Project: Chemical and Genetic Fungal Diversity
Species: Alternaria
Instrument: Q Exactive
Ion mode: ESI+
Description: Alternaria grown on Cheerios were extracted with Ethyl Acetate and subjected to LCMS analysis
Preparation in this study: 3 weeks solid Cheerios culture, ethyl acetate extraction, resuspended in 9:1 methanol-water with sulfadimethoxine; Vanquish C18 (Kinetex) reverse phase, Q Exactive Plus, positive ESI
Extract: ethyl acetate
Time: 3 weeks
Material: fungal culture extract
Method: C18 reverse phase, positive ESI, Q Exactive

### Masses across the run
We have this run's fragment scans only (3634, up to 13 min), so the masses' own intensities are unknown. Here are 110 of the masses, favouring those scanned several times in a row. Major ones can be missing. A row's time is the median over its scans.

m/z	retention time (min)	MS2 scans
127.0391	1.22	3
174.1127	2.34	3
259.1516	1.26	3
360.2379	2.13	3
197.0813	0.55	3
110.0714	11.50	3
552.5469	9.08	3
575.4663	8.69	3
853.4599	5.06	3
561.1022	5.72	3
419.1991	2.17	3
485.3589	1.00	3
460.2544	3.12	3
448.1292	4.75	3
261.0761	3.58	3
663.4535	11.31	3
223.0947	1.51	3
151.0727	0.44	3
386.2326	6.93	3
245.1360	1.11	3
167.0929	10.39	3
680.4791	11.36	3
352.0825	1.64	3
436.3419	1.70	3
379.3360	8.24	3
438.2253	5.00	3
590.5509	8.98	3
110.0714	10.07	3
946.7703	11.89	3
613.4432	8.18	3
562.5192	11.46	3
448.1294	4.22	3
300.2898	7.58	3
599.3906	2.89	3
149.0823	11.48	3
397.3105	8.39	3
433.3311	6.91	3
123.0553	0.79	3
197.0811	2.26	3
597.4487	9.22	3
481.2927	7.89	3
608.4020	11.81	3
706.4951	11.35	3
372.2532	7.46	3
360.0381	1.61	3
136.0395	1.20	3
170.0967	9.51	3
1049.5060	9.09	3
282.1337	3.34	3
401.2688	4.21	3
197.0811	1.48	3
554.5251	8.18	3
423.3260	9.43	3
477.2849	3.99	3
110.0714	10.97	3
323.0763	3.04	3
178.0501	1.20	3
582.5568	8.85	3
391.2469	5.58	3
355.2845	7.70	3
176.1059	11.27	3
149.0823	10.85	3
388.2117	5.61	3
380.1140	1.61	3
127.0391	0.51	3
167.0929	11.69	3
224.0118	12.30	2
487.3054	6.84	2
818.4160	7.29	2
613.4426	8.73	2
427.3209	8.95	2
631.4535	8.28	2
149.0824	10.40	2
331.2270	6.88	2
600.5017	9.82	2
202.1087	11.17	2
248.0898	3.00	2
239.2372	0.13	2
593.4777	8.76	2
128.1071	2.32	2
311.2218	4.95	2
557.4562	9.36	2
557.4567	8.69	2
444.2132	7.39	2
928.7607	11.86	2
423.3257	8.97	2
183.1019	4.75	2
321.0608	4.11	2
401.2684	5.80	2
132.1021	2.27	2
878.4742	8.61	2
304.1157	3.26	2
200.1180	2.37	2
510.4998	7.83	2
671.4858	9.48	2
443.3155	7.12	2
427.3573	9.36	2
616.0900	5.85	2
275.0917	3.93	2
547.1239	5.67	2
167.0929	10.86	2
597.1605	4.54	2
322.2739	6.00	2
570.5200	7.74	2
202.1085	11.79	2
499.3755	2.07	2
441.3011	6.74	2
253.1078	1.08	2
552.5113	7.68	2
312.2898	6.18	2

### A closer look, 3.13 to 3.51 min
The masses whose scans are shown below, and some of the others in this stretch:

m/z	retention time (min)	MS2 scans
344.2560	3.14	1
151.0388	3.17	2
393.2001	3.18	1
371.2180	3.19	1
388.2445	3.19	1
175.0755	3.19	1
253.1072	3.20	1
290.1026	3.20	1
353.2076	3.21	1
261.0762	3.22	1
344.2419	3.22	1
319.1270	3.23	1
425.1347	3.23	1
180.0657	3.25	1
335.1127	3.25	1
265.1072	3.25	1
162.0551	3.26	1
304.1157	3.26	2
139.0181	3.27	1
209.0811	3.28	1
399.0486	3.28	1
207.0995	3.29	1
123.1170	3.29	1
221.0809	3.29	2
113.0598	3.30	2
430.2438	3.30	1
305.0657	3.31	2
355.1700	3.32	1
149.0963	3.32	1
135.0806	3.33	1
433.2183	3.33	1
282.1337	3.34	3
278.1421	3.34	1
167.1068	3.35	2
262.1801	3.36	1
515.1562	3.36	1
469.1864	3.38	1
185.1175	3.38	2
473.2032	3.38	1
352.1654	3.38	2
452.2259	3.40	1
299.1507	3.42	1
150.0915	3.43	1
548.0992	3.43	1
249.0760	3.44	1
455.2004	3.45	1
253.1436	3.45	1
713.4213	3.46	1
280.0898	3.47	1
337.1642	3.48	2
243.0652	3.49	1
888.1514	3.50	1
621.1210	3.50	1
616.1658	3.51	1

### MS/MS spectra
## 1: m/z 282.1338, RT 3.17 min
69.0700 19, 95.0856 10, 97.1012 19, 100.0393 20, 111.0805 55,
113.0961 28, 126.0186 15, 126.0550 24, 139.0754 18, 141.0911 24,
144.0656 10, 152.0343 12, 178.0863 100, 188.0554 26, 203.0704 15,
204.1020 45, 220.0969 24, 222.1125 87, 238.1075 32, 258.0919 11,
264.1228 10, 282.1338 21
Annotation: Likely formula C14H19NO5 ([M+H]+, ion C14H20NO5+). Estimated probability 0.92.
Fragment ions: m/z 69.0700 C5H9+ | m/z 95.0856 C7H11+ | m/z 97.1012 C7H13+ | m/z 100.0393 C4H6NO2+ | m/z 111.0805 C7H11O+ | m/z 113.0961 C7H13O+ | m/z 126.0186 C5H4NO3+ | m/z 126.0550 C6H8NO2+ | m/z 139.0754 C8H11O2+ | m/z 141.0911 C8H13O2+ | m/z 144.0656 C6H10NO3+ | m/z 152.0343 C7H6NO3+ | m/z 178.0863 C10H12NO2+ | m/z 188.0554 C7H10NO5+ | m/z 203.0704 C12H11O3+ | m/z 204.1020 C12H14NO2+ | m/z 220.0969 C12H14NO3+ | m/z 222.1125 C12H16NO3+ | m/z 238.1075 C12H16NO4+ | m/z 264.1228 C14H18NO4+ | m/z 282.1338 precursor

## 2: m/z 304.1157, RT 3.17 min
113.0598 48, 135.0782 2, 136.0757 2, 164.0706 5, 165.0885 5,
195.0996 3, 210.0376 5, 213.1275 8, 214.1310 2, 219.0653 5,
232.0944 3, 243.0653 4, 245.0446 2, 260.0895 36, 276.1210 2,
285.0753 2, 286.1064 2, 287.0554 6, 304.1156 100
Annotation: Likely formula C14H19NO5 ([M+Na]+, ion C14H19NNaO5+). Estimated probability 0.92.
Fragment ions: m/z 113.0598 C6H9O2+ | m/z 135.0782 C7H12NaO+ | m/z 136.0757 C8H10NO+ | m/z 164.0706 C9H10NO2+ | m/z 165.0885 C8H14NaO2+ | m/z 195.0996 C9H16NaO3+ | m/z 210.0376 C7H9NNaO5+ | m/z 219.0653 C12H11O4+ | m/z 232.0944 C11H15NNaO3+ | m/z 260.0895 C12H15NNaO4+ | m/z 276.1210 C13H19NNaO4+ | m/z 304.1156 precursor

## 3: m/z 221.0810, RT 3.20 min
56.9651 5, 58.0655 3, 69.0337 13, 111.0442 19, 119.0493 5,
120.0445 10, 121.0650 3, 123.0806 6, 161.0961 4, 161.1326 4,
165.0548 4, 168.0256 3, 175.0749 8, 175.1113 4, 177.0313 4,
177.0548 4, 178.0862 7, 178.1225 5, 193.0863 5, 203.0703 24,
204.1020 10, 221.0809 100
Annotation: The ion is C12H13O4+. Estimated probability 1.00.
Fragment ions: m/z 69.0337 C4H5O+ | m/z 111.0442 C6H7O2+ | m/z 119.0493 C8H7O+ | m/z 121.0650 C8H9O+ | m/z 123.0806 C8H11O+ | m/z 165.0548 C9H9O3+ | m/z 175.0749 C11H11O2+ | m/z 177.0548 C10H9O3+ | m/z 193.0863 C11H13O3+ | m/z 203.0703 C12H11O3+ | m/z 221.0809 precursor

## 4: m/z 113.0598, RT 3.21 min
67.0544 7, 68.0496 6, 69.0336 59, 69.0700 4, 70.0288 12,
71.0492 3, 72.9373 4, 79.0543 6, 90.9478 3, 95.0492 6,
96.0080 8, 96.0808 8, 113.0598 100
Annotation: The ion is C6H9O2+. Estimated probability 1.00.
Fragment ions: m/z 67.0544 C5H7+ | m/z 69.0336 C4H5O+ | m/z 69.0700 C5H9+ | m/z 71.0492 C4H7O+ | m/z 95.0492 C6H7O+ | m/z 113.0598 precursor
Chance of each structure for C6H10O3 [M+H-H2O]+: (Hydroxyethyl)methacrylate, C=C(C)C(=O)OCCO (14%) | other (86%)

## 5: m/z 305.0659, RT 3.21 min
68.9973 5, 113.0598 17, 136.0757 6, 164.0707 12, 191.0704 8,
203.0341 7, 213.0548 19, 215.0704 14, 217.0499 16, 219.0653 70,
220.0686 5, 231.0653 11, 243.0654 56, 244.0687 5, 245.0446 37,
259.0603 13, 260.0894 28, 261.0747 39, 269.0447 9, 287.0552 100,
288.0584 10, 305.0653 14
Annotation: The ion is C15H13O7+. Estimated probability 1.00.
Fragment ions: m/z 68.9973 C3HO2+ | m/z 191.0704 C11H11O3+ | m/z 203.0341 C11H7O4+ | m/z 213.0548 C13H9O3+ | m/z 215.0704 C13H11O3+ | m/z 217.0499 C12H9O4+ | m/z 219.0653 C12H11O4+ | m/z 231.0653 C13H11O4+ | m/z 243.0654 C14H11O4+ | m/z 245.0446 C13H9O5+ | m/z 259.0603 C14H11O5+ | m/z 269.0447 C15H9O5+ | m/z 287.0552 C15H11O6+ | m/z 305.0653 precursor

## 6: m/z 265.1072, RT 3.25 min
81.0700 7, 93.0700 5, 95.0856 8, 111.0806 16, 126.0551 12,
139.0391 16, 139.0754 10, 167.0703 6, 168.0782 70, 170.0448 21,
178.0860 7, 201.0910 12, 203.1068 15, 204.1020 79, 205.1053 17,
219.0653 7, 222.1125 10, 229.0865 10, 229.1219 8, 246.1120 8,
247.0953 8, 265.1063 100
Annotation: The ion is C14H17O5+. A better scan would help confirm this.

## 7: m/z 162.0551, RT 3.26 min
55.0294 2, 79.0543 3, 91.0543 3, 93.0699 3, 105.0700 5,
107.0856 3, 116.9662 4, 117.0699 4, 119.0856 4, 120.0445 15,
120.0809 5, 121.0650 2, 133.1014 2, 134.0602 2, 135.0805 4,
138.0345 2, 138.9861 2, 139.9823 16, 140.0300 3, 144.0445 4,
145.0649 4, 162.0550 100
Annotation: Best ion formula, uncertain: C9H8NO2+.

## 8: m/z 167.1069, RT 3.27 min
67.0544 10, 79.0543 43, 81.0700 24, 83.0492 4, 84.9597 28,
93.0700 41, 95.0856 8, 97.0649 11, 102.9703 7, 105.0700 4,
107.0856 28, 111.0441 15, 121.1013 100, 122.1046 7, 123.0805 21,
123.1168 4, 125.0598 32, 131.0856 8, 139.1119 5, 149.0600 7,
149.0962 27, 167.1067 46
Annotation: The ion is C10H15O2+. Estimated probability 1.00.
Fragment ions: m/z 67.0544 C5H7+ | m/z 79.0543 C6H7+ | m/z 81.0700 C6H9+ | m/z 83.0492 C5H7O+ | m/z 93.0700 C7H9+ | m/z 95.0856 C7H11+ | m/z 97.0649 C6H9O+ | m/z 105.0700 C8H9+ | m/z 107.0856 C8H11+ | m/z 111.0441 C6H7O2+ | m/z 123.0805 C8H11O+ | m/z 123.1168 C9H15+ | m/z 125.0598 C7H9O2+ | m/z 131.0856 C10H11+ | m/z 139.1119 C9H15O+ | m/z 149.0962 C10H13O+ | m/z 167.1067 precursor

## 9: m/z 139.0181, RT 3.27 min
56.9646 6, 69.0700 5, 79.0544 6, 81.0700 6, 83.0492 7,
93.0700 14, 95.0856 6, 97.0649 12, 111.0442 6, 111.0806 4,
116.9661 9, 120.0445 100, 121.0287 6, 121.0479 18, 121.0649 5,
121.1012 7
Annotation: No confident match or formula.

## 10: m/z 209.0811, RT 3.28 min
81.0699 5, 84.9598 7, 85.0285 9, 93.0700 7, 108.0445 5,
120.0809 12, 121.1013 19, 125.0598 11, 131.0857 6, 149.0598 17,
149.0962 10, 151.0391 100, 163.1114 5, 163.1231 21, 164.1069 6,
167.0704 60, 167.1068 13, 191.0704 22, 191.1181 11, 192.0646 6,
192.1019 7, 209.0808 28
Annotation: Formula only (level 4): ion C11H13O4+; adduct uncertain.
Fragment ions: m/z 81.0699 C6H9+ | m/z 85.0285 C4H5O2+ | m/z 93.0700 C7H9+ | m/z 125.0598 C7H9O2+ | m/z 131.0857 C10H11+ | m/z 149.0598 C9H9O2+ | m/z 151.0391 C8H7O3+ | m/z 167.0704 C9H11O3+ | m/z 191.0704 C11H11O3+ | m/z 209.0808 precursor

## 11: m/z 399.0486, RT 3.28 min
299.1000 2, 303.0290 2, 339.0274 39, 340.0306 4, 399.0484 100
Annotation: Likely formula C15H18Cl2N2O5 ([M+Na]+, ion C15H18Cl2N2NaO5+). Another ion of the same compound would help confirm this. Estimated probability 0.72.
Fragment ions: m/z 299.1000 C14H16N2NaO4+ | m/z 339.0274 C13H14Cl2N2NaO3+ | m/z 399.0484 precursor

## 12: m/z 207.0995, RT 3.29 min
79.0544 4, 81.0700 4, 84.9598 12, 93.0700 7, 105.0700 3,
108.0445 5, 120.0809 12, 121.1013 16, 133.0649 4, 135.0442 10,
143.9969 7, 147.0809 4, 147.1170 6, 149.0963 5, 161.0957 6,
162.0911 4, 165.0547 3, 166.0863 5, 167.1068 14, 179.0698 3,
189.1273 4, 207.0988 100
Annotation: Low-mass fragments fit 167.1068 C10H15O2+, 162.0911 C10H12NO+, 161.0957 C11H13O+, 93.0700 C7H9+, 81.0700 C6H9+, 79.0544 C6H7+.

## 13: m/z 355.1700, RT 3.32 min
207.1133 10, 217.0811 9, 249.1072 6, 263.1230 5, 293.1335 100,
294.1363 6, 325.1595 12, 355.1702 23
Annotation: Best ion formula, uncertain: C12H24N6NaO5+. Estimated probability 0.67.
Fragment ions: m/z 249.1072 C8H14N6NaO2+ | m/z 263.1230 C9H16N6NaO2+ | m/z 293.1335 C10H18N6NaO3+ | m/z 325.1595 C11H22N6NaO4+ | m/z 355.1702 precursor
Chance of each structure for C12H24N6O5 [M+Na]+: COCN(COC)c1nc(NCO)nc(N(COC)COC)n1 (20%) | COCNc1nc(N(CO)COC)nc(N(COC)COC)n1 (15%) | other (65%)

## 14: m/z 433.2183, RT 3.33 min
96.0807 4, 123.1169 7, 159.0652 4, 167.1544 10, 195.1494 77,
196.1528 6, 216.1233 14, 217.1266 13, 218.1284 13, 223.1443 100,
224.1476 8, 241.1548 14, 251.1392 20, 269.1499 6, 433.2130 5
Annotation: Low-mass fragments fit 167.1544 C10H19N2+, 123.1169 C9H15+.

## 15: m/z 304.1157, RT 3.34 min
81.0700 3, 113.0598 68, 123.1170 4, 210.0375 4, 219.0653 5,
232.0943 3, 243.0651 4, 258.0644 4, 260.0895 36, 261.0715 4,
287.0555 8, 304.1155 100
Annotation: Likely formula C14H19NO5 ([M+Na]+, ion C14H19NNaO5+). Estimated probability 0.87.
Fragment ions: m/z 81.0700 C6H9+ | m/z 113.0598 C6H9O2+ | m/z 123.1170 C9H15+ | m/z 210.0375 C7H9NNaO5+ | m/z 219.0653 C12H11O4+ | m/z 232.0943 C11H15NNaO3+ | m/z 260.0895 C12H15NNaO4+ | m/z 304.1155 precursor

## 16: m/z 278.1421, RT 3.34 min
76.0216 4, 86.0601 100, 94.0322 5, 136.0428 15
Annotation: Tentative formulas, best first: C12H24NO4S+, score 0.66. If right, neutral C12H23NO4S, [M+H]+. Under C12H24NO4S+: peaks explained: 136.0428 C4H10NO2S+, 94.0322 C2H8NOS+, 86.0601 C4H8NO+, 76.0216 C2H6NS+.

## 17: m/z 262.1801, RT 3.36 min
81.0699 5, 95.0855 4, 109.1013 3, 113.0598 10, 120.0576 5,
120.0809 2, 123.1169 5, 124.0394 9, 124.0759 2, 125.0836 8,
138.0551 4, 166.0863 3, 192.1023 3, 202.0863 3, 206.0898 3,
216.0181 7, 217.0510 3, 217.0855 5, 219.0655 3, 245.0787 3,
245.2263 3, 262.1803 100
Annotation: Best ion formula, uncertain: C16H24NO2+. A better scan would help confirm this. Estimated probability 0.79.
Fragment ions: m/z 81.0699 C6H9+ | m/z 95.0855 C7H11+ | m/z 109.1013 C8H13+ | m/z 113.0598 C6H9O2+ | m/z 120.0576 C8H8O+• | m/z 120.0809 C8H10N+ | m/z 123.1169 C9H15+ | m/z 124.0394 C6H6NO2+ | m/z 124.0759 C7H10NO+ | m/z 138.0551 C7H8NO2+ | m/z 166.0863 C9H12NO2+ | m/z 192.1023 C11H14NO2+ | m/z 262.1803 precursor

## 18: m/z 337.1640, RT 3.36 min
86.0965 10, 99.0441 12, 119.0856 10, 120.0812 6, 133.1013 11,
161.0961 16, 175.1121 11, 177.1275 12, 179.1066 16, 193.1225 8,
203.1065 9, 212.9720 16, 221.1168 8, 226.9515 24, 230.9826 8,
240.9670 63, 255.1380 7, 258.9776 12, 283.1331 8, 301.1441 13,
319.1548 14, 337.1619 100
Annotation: Mass differences fit 2 H2O to 301.1441, 3 H2O to 283.1331, C6H10O5 to 175.1121. Low-mass fragments fit 133.1013 C10H13+, 120.0812 C8H10N+, 119.0856 C9H11+, 99.0441 C5H7O2+, 86.0965 C5H12N+.

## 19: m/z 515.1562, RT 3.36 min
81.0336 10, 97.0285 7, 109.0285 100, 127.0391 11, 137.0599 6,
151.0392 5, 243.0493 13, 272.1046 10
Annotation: Tentative formulas, best first: C27H23N4O7+, score 0.14. Low-mass fragments fit 137.0599 C8H9O2+, 127.0391 C6H7O3+, 109.0285 C6H5O2+, 97.0285 C5H5O2+, 81.0336 C5H5O+.

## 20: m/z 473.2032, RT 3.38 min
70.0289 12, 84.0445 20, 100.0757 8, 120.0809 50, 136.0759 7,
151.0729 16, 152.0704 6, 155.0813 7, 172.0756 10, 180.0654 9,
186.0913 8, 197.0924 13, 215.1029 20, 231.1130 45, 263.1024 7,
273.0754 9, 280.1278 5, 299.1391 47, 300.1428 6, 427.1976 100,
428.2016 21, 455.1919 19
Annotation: Likely formula C23H28N4O7 ([M+H]+, ion C23H29N4O7+). Estimated probability 0.75.
Fragment ions: m/z 70.0289 C3H4NO+ | m/z 84.0445 C4H6NO+ | m/z 100.0757 C5H10NO+ | m/z 120.0809 C8H10N+ | m/z 136.0759 C8H10NO+ | m/z 152.0704 C8H10NO2+ | m/z 155.0813 C7H11N2O2+ | m/z 172.0756 C11H10NO+ | m/z 180.0654 C9H10NO3+ | m/z 186.0913 C12H12NO+ | m/z 197.0924 C9H13N2O3+ | m/z 215.1029 C9H15N2O4+ | m/z 231.1130 C13H15N2O2+ | m/z 263.1024 C13H15N2O4+ | m/z 273.0754 C15H13O5+ | m/z 299.1391 C17H19N2O3+ | m/z 427.1976 C22H27N4O5+ | m/z 455.1919 C23H27N4O6+

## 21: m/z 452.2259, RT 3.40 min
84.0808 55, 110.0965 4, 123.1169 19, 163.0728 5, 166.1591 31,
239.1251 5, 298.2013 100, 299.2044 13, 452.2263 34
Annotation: Tentatively COC(=O)CCC(=O)OCCN1C(C)(C)CC(OC(=O)CCC(=O)OC)CC1(C)C (C21H35NO8, [M+Na]+). Estimated probability 0.52.
Fragment ions: m/z 84.0808 C5H10N+ | m/z 110.0965 C7H12N+ | m/z 123.1169 C9H15+ | m/z 163.0728 C8H12NaO2+ | m/z 166.1591 C11H20N+ | m/z 239.1251 C11H20NaO4+ | m/z 298.2013 C16H28NO4+ | m/z 452.2263 precursor
Chance of each structure for C21H35NO8 [M+Na]+: COC(=O)CCC(=O)OCCN1C(C)(C)CC(OC(=O)CCC(=O)OC)CC1(C)C (52%) | other (48%)

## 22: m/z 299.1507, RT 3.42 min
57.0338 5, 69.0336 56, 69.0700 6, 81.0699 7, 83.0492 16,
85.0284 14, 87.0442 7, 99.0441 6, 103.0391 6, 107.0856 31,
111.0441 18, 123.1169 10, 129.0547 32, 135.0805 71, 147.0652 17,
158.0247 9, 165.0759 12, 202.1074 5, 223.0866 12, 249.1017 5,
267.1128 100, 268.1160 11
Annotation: Tentative formulas, best first: C16H19N4O2+, score 0.12. Low-mass fragments fit 165.0759 C6H13O5+, 147.0652 C6H11O4+, 135.0805 C9H11O+, 129.0547 C6H9O3+, 123.1169 C9H15+, 111.0441 C6H7O2+, 107.0856 C8H11+, 103.0391 C4H7O3+, 99.0441 C5H7O2+, 87.0442 C4H7O2+, 85.0284 C4H5O2+, 83.0492 C5H7O+, 81.0699 C6H9+, 69.0700 C5H9+, 69.0336 C4H5O+.

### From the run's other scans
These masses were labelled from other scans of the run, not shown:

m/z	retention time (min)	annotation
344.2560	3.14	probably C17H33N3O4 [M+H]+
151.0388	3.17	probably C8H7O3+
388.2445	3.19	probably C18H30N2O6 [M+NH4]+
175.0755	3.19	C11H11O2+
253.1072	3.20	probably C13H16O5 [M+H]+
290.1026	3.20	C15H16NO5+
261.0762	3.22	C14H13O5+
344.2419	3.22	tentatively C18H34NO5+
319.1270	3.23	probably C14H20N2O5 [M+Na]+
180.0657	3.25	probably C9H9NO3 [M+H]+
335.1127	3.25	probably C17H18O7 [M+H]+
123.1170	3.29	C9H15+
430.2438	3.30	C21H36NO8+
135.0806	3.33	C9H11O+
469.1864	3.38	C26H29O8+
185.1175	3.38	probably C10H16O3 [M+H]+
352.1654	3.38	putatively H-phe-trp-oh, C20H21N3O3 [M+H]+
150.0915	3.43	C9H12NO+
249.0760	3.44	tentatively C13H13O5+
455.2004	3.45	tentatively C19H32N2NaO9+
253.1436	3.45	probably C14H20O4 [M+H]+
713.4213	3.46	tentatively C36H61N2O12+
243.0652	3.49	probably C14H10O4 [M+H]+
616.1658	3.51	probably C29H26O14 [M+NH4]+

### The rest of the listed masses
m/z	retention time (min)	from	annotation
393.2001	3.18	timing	probably [M+Na]+ of the molecule that gives 388.2445 (C18H30N2O6)
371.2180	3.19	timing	probably [M+H]+ of the molecule that gives 388.2445 (C18H30N2O6)
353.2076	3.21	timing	probably [M+H-H2O]+ of the molecule that gives 388.2445 (C18H30N2O6)
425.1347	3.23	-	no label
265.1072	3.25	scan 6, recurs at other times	probably C14H17O5+ (perhaps background, or a peak's tail)
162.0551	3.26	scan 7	tentatively C9H8NO2+
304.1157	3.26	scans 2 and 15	probably C14H19NO5 [M+Na]+
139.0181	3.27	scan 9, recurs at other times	no label (perhaps background, or a peak's tail)
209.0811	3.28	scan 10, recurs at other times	C11H13O4+ (perhaps background, or a peak's tail)
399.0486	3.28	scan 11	probably C15H18Cl2N2O5 [M+Na]+
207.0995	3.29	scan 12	no label
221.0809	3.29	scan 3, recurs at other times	C12H13O4+ (perhaps background, or a peak's tail)
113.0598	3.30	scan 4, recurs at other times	C6H9O2+ (perhaps background, or a peak's tail)
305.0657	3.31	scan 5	C15H13O7+
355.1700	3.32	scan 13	tentatively C12H24N6NaO5+
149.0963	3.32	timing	probably [M+H-2H2O]+ of the molecule that gives 185.1175 (C10H16O3)
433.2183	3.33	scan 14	no label
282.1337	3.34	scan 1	probably C14H19NO5 [M+H]+
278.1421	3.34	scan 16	no label
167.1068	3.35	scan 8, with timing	probably [M+H-H2O]+ of the molecule that gives 185.1175 (C10H16O3)
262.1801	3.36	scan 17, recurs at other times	tentatively C16H24NO2+ (perhaps background, or a peak's tail)
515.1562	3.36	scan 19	no label
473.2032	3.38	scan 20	probably C23H28N4O7 [M+H]+
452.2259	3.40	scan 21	tentatively COC(=O)CCC(=O)OCCN1C(C)(C)CC(OC(=O)CCC(=O)OC)CC1(C)C, C21H35NO8 [M+Na]+, usually a lab contaminant
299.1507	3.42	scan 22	no label
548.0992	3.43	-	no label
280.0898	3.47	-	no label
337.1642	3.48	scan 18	no label
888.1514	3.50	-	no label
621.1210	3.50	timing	probably [M+Na]+ of the molecule that gives 616.1658 (C29H26O14)

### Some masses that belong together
- At 3.19 min, 4 masses probably come from one molecule, C18H30N2O6: 388.2445 [M+NH4]+, 371.2180 [M+H]+, 393.2001 [M+Na]+ and 353.2076 [M+H-H2O]+.
- At 3.38 min, 3 masses probably come from one molecule, C10H16O3: 185.1175 [M+H]+, 167.1068 [M+H-H2O]+ and 149.0963 [M+H-2H2O]+.
- At 3.51 min, 2 masses probably come from one molecule, C29H26O14: 616.1658 [M+NH4]+ and 621.1210 [M+Na]+.